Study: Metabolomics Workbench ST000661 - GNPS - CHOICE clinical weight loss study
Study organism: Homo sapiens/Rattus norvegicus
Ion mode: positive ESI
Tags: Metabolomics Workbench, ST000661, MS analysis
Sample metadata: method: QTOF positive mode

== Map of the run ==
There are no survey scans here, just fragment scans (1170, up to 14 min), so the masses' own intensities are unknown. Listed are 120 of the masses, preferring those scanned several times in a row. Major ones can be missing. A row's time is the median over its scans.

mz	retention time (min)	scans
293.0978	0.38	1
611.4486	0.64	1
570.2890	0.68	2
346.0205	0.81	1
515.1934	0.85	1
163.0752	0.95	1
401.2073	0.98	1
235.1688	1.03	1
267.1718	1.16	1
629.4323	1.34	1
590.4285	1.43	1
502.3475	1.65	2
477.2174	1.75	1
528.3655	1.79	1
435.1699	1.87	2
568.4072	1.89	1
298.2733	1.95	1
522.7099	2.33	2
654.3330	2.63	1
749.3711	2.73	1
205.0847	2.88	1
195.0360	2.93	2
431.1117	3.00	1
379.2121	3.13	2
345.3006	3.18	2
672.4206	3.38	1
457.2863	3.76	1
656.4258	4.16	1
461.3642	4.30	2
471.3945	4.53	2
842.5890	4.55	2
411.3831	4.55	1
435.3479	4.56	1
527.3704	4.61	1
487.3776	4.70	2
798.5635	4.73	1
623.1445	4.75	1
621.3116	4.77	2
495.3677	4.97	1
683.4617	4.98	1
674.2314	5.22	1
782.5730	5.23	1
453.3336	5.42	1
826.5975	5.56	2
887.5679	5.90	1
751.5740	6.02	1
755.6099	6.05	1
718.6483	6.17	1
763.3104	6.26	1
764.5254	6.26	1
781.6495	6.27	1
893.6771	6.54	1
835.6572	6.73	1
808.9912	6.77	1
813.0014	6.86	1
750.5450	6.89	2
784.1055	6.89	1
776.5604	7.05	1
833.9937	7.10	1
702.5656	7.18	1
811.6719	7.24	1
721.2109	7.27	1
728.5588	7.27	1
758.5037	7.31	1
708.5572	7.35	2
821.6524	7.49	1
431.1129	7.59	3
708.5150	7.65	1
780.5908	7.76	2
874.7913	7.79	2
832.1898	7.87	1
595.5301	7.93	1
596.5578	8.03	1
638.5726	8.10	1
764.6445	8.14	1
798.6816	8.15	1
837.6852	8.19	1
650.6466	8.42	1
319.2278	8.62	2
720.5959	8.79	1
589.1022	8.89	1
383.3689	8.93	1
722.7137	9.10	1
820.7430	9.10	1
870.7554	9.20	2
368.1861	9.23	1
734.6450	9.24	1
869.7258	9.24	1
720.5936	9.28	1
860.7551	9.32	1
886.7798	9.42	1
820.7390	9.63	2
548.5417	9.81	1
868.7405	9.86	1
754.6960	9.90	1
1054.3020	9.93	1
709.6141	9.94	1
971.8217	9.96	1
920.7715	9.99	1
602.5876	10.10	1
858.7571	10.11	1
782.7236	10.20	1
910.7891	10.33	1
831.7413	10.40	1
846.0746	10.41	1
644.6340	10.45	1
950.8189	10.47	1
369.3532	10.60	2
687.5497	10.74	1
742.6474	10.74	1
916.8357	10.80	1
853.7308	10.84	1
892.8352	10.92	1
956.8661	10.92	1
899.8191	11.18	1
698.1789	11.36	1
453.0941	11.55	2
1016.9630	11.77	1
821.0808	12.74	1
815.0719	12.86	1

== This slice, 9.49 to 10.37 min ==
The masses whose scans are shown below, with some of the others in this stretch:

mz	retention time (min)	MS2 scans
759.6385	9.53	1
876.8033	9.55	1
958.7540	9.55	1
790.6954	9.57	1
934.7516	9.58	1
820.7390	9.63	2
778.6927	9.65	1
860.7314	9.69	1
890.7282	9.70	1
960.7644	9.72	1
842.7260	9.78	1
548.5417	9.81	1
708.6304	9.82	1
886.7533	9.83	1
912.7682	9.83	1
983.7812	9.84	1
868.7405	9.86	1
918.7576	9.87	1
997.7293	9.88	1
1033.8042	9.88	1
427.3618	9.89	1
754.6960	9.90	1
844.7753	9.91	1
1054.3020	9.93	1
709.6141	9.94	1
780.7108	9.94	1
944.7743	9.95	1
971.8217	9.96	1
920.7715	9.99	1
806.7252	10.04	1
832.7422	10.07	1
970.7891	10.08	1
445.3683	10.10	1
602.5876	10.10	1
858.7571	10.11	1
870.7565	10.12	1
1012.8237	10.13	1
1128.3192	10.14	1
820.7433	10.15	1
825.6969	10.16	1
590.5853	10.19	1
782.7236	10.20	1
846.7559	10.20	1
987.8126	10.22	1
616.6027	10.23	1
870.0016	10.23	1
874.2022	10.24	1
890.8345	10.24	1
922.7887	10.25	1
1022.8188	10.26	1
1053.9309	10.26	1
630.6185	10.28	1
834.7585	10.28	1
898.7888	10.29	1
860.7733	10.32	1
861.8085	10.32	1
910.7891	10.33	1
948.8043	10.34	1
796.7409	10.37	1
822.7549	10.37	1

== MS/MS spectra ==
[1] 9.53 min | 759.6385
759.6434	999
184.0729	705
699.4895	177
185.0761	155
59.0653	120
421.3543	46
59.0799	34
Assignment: sphingomyelin; SM 38:1;O2; C43H87N2O6P; [M+H]+.
Annotated peaks:
- 184.0729 C5H15NO4P+
- 759.6434 C43H88N2O6P+ (precursor)

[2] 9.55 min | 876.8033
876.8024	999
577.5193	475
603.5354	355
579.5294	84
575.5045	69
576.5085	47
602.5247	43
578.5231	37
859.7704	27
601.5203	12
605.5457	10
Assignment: Lipid: TG 52:2 (C55H102O6, [M+NH4]+). Only the total of carbons and double bonds is known.
Annotated peaks:
- 575.5045 C37H67O4+
- 577.5193 C37H69O4+
- 603.5354 C39H71O4+
- 859.7704 C55H103O6+ (loss of NH3)
- 876.8024 C55H106NO6+ (precursor)

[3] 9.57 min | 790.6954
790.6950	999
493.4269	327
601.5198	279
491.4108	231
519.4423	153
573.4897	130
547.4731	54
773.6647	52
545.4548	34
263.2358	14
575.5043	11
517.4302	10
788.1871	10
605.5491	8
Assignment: [M+NH4]+ of TG 46:3, C49H88O6 (rule-based lipid annotation). Sum composition; the individual chains are not resolved.
Annotated peaks:
- 263.2358 C18H31O+
- 491.4108 C31H55O4+
- 493.4269 C31H57O4+
- 519.4423 C33H59O4+
- 545.4548 C35H61O4+
- 547.4731 C35H63O4+
- 573.4897 C37H65O4+
- 601.5198 C39H69O4+
- 773.6647 C49H89O6+ (loss of NH3)
- 790.6950 C49H92NO6+ (precursor)

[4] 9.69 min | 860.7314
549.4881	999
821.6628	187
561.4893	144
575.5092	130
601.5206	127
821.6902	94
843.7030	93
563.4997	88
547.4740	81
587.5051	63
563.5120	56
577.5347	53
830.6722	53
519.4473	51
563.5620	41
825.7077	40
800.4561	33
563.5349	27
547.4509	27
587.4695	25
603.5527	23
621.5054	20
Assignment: Tentative composition C53H98NO7+.
Annotated peaks:
- 547.4740 C35H63O4+
- 549.4881 C35H65O4+
- 561.4893 C36H65O4+
- 575.5092 C37H67O4+
- 587.5051 C38H67O4+
- 601.5206 C39H69O4+
- 843.7030 C53H95O7+ (loss of NH3)

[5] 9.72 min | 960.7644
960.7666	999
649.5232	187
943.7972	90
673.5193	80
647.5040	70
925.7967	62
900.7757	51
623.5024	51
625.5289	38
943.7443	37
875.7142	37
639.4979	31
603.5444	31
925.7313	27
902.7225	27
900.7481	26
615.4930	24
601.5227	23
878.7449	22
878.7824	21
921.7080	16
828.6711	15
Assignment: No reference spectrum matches. No formula scored well. Neutral losses: H2O + NH3 to 925.7313, C2H4O2 to 900.7481.

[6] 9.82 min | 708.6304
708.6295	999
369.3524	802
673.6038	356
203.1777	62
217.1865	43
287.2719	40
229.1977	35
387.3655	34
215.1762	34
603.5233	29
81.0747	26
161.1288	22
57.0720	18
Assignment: [M+NH4]+ of C47H78O3; a weak lead is CCCc1oc(CCCCCCCCCCC(=O)OC2CCC3(C)C(=CCC4C3CCC3(C)C(C(C)CCCC(C)C)CCC43)C2)c(C)c1C or something close to it. Class: Steroids and steroid derivatives. A better scan would help confirm this.
Annotated peaks:
- 287.2719 C21H35+
- 369.3524 C27H45+
- 387.3655 C27H47O+
- 708.6295 C47H82NO3+ (precursor)

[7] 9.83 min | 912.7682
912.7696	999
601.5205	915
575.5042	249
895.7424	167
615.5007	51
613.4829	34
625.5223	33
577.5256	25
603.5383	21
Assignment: Tentative composition C57H102NO7+.
Annotated peaks:
- 575.5042 C37H67O4+
- 601.5205 C39H69O4+
- 615.5007 C39H67O5+
- 895.7424 C57H99O7+ (loss of NH3)
- 912.7696 C57H102NO7+ (precursor)

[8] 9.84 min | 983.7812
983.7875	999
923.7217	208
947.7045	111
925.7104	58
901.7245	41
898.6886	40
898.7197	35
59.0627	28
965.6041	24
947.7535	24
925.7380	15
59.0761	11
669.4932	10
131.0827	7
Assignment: Tentative composition C63H103N2O6+. This ion alone may not settle the call.
Annotated peaks:
- 669.4932 C45H65O4+
- 898.6886 C58H92NO6+ (loss of C5H11N)
- 925.7104 C59H93N2O6+ (loss of C4H10)
- 983.7875 C63H103N2O6+ (precursor)

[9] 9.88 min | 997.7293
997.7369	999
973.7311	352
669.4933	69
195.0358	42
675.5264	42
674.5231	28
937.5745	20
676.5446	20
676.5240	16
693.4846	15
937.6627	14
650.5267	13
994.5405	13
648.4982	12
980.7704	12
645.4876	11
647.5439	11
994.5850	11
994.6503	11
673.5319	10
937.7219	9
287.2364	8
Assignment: Tentative composition C65H98NaO6+.
Annotated peaks:
- 669.4933 C45H65O4+
- 937.6627 C62H90NaO5+ (loss of C3H8O)
- 997.7369 C65H98NaO6+ (precursor)

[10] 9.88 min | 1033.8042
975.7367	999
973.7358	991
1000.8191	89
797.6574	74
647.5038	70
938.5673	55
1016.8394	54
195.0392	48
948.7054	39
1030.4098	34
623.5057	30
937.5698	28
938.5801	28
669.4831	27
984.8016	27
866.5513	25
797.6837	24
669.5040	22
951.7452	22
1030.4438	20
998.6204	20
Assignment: Tentative composition C67H105N2O6+. This ion alone may not settle the call.
Annotated peaks:
- 195.0392 C8H7N2O4+

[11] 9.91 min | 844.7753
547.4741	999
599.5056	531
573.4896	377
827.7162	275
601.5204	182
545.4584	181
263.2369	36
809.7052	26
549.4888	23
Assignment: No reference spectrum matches. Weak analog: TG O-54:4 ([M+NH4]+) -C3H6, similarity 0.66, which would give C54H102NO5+. No formula scored well.

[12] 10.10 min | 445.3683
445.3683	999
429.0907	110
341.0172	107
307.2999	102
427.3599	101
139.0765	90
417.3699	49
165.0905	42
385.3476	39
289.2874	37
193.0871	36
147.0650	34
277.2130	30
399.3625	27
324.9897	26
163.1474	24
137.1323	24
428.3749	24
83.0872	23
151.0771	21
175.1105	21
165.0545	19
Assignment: Likely siloxane background ion.

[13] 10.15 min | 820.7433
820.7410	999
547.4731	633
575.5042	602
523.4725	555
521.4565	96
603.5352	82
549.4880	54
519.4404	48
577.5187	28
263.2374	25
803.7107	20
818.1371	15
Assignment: Level 3: TG 48:2 | C51H94O6 | [M+NH4]+. Only the total of carbons and double bonds is known.
Annotated peaks:
- 519.4404 C33H59O4+
- 521.4565 C33H61O4+
- 523.4725 C33H63O4+
- 547.4731 C35H63O4+
- 549.4880 C35H65O4+
- 575.5042 C37H67O4+
- 577.5187 C37H69O4+
- 603.5352 C39H71O4+
- 820.7410 C51H98NO6+ (precursor)

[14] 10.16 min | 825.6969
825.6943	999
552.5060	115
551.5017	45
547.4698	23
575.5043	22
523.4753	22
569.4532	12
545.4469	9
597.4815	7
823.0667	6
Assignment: Comes out with scan 13, and together they fit one molecule, C51H94O6, as [M+NH4]+ there and [M+Na]+ here. That would make the ion C51H94NaO6+.
Annotated peaks:
- 569.4532 C35H62NaO4+
- 825.6943 C51H94NaO6+ (precursor)

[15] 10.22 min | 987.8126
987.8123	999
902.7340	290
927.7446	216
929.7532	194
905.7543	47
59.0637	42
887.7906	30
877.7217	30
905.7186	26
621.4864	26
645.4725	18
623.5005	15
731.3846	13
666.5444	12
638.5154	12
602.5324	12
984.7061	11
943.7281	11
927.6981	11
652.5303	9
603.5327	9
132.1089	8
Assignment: Tentative composition C63H107N2O6+. This ion alone may not settle the call.
Annotated peaks:
- 638.5154 C41H68NO4+
- 666.5444 C43H72NO4+
- 902.7340 C62H96NO3+
- 927.7446 C61H99O6+ (loss of C2H8N2)
- 987.8123 C63H107N2O6+ (precursor)

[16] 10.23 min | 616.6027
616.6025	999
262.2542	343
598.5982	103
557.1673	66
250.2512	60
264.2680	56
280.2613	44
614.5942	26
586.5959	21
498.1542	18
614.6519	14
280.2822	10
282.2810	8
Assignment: Ion C41H78NO2+, likely [M+H-H2O]+ of C41H79NO3; structure open.
Annotated peaks:
- 262.2542 C18H32N+
- 264.2680 C18H34N+
- 586.5959 C40H76NO+ (loss of CH2O)
- 598.5982 C41H76NO+ (loss of H2O)
- 616.6025 C41H78NO2+ (precursor)

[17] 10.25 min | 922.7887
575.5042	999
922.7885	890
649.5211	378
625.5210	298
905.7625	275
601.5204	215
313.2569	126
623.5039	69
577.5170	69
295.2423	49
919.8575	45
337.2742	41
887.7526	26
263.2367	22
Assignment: [M+NH4]+ of TG 56:7, C59H100O6 (rule-based lipid annotation). Only the total of carbons and double bonds is known.
Annotated peaks:
- 295.2423 C22H31+
- 337.2742 C21H37O3+
- 575.5042 C37H67O4+
- 577.5170 C37H69O4+
- 601.5204 C39H69O4+
- 623.5039 C41H67O4+
- 625.5210 C41H69O4+
- 649.5211 C43H69O4+
- 905.7625 C59H101O6+ (loss of NH3)
- 922.7885 C59H104NO6+ (precursor)

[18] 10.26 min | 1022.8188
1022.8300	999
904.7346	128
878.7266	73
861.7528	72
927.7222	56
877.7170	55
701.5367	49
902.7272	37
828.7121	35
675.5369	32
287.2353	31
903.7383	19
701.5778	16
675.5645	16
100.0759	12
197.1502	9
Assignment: Tentative composition C67H108NO6+.
Annotated peaks:
- 287.2353 C20H31O+
- 675.5369 C45H71O4+
- 701.5778 C44H77O6+
- 828.7121 C52H94NO6+
- 861.7528 C61H97O2+
- 878.7266 C56H96NO6+
- 902.7272 C58H96NO6+
- 927.7222 C64H95O4+
- 1022.8300 C67H108NO6+ (precursor)

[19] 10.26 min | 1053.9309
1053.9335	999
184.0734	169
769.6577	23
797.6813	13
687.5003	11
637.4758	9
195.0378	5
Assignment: Ion C63H126N2O7P+, likely [M+H]+ of C63H125N2O7P; structure open.
Ranked candidates for C63H125N2O7P [M+H]+:
- 10% CCCCCCCCCCCCCC=CC(OC(=O)CCCCCCCCCCCCCCC)C(COP(=O)([O-])OCC[N+](C)(C)C)NC(=O)CCCCCCCCCCCCCCCCCCCCCCC
- 4% CCCCCCCCCCCC=CC(OC(=O)CCCCCCCCCCCCCCC)C(COP(=O)([O-])OCC[N+](C)(C)C)NC(=O)CCCCCCCCCCCCCCCCCCCCCCCCC
- 86% not listed
Annotated peaks:
- 184.0734 C5H15NO4P+
- 769.6577 C45H90N2O5P+
- 797.6813 C48H94O6P+
- 1053.9335 C63H126N2O7P+ (precursor)

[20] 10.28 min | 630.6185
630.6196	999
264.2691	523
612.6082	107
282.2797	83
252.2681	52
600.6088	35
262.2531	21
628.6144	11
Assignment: Composition C42H80NO2+; not identified further. Class: Sphingolipids.
Annotated peaks:
- 252.2681 C17H34N+
- 262.2531 C18H32N+
- 264.2691 C18H34N+
- 282.2797 C18H36NO+
- 600.6088 C41H78NO+ (loss of CH2O)
- 612.6082 C42H78NO+ (loss of H2O)

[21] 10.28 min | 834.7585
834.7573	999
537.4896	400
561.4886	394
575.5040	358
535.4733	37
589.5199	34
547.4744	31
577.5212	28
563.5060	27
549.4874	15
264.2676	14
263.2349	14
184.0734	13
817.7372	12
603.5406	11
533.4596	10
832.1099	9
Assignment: [M+NH4]+ of TG 49:2, C52H96O6 (rule-based lipid annotation).
Annotated peaks:
- 535.4733 C34H63O4+
- 537.4896 C34H65O4+
- 547.4744 C35H63O4+
- 561.4886 C36H65O4+
- 563.5060 C36H67O4+
- 575.5040 C37H67O4+
- 577.5212 C37H69O4+
- 589.5199 C38H69O4+
- 834.7573 C52H100NO6+ (precursor)

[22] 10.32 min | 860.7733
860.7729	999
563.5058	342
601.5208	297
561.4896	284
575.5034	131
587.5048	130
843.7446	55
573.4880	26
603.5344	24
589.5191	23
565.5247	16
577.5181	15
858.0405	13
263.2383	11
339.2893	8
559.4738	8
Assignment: [M+NH4]+ of TG 51:3, C54H98O6 (rule-based lipid annotation).
Annotated peaks:
- 561.4896 C36H65O4+
- 563.5058 C36H67O4+
- 565.5247 C36H69O4+
- 573.4880 C37H65O4+
- 575.5034 C37H67O4+
- 577.5181 C37H69O4+
- 587.5048 C38H67O4+
- 589.5191 C38H69O4+
- 601.5208 C39H69O4+
- 603.5344 C39H71O4+
- 843.7446 C54H99O6+ (loss of NH3)
- 860.7729 C54H102NO6+ (precursor)

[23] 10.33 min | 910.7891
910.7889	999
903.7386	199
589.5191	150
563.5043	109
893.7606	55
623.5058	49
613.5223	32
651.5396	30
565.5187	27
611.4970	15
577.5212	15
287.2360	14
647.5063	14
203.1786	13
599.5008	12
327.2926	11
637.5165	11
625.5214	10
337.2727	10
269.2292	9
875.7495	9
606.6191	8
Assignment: [M+NH4]+ of TG 55:6, C58H100O6 (rule-based lipid annotation). Sum composition; the individual chains are not resolved.
Annotated peaks:
- 203.1786 C15H23+
- 269.2292 C20H29+
- 287.2360 C20H31O+
- 337.2727 C21H37O3+
- 563.5043 C36H67O4+
- 565.5187 C36H69O4+
- 577.5212 C37H69O4+
- 589.5191 C38H69O4+
- 599.5008 C39H67O4+
- 613.5223 C40H69O4+
- 623.5058 C41H67O4+
- 625.5214 C41H69O4+
- 637.5165 C42H69O4+
- 651.5396 C43H71O4+
- 875.7495 C58H99O5+ (loss of H2O + NH3)
- 893.7606 C58H101O6+ (loss of NH3)
- 910.7889 C58H104NO6+ (precursor)

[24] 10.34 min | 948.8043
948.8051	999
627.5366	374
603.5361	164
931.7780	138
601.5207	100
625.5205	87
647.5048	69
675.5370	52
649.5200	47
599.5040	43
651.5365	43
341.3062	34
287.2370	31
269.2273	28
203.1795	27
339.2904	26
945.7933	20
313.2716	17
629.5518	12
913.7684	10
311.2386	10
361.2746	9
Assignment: triacylglycerol; TG 58:8; C61H102O6; [M+NH4]+.
Annotated peaks:
- 203.1795 C15H23+
- 269.2273 C20H29+
- 287.2370 C20H31O+
- 339.2904 C21H39O3+
- 341.3062 C21H41O3+
- 599.5040 C39H67O4+
- 601.5207 C39H69O4+
- 603.5361 C39H71O4+
- 625.5205 C41H69O4+
- 627.5366 C41H71O4+
- 647.5048 C43H67O4+
- 649.5200 C43H69O4+
- 651.5365 C43H71O4+
- 675.5370 C45H71O4+
- 931.7780 C61H103O6+ (loss of NH3)
- 948.8051 C61H106NO6+ (precursor)

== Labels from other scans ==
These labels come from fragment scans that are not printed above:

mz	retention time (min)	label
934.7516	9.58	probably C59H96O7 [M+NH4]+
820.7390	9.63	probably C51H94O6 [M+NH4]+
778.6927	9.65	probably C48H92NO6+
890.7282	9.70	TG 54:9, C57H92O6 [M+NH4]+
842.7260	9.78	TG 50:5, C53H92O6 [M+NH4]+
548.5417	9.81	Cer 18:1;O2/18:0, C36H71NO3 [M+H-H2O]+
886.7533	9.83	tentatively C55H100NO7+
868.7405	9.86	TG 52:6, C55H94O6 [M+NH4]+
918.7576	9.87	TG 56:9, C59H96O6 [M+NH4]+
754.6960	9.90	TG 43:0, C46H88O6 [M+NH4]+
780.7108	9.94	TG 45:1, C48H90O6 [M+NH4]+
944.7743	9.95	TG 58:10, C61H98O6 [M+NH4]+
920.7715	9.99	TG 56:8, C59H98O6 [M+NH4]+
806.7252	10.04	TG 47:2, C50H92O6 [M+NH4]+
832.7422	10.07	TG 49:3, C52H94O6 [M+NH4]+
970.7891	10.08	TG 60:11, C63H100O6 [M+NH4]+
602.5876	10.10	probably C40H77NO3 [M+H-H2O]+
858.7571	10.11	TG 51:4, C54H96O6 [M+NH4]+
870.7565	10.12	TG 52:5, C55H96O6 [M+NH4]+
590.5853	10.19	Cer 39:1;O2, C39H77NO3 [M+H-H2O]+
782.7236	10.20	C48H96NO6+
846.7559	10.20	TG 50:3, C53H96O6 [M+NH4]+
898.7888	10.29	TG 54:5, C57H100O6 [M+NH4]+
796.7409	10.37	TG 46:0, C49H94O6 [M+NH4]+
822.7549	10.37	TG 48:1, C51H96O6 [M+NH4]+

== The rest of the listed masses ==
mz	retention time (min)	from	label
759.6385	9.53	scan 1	SM 38:1;O2, C43H87N2O6P [M+H]+
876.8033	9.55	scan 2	TG 52:2, C55H102O6 [M+NH4]+
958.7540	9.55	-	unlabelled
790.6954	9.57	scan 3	TG 46:3, C49H88O6 [M+NH4]+
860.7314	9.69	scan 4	tentatively C53H98NO7+
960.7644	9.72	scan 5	unlabelled
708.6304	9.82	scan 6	tentatively CCCc1oc(CCCCCCCCCCC(=O)OC2CCC3(C)C(=CCC4C3CCC3(C)C(C(C)CCCC(C)C)CCC43)C2)c(C)c1C or an isomer, C47H78O3 [M+NH4]+
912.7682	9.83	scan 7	tentatively C57H102NO7+
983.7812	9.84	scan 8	tentatively C63H103N2O6+
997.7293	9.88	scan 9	tentatively C65H98NaO6+
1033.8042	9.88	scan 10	tentatively C67H105N2O6+
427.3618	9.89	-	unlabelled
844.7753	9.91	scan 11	unlabelled
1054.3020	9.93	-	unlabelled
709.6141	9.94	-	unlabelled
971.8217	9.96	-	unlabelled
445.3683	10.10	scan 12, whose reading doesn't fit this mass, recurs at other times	unlabelled (perhaps background, or a peak's tail)
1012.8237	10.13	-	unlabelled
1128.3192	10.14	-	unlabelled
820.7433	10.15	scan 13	TG 48:2, C51H94O6 [M+NH4]+
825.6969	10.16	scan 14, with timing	probably [M+Na]+ of the molecule that gives 820.7433 (TG 48:2)
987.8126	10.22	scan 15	tentatively C63H107N2O6+
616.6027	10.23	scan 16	probably C41H79NO3 [M+H-H2O]+
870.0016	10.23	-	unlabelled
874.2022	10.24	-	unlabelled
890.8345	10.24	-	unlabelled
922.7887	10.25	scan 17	TG 56:7, C59H100O6 [M+NH4]+
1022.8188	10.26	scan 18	tentatively C67H108NO6+
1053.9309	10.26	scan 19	probably C63H125N2O7P [M+H]+
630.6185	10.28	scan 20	C42H80NO2+
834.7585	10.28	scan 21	TG 49:2, C52H96O6 [M+NH4]+
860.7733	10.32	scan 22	TG 51:3, C54H98O6 [M+NH4]+
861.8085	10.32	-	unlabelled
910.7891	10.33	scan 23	TG 55:6, C58H100O6 [M+NH4]+
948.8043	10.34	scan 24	TG 58:8, C61H102O6 [M+NH4]+

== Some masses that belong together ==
- At 10.15 min, 2 masses probably come from one molecule, TG 48:2 (C51H94O6): 820.7433 [M+NH4]+ and 825.6969 [M+Na]+.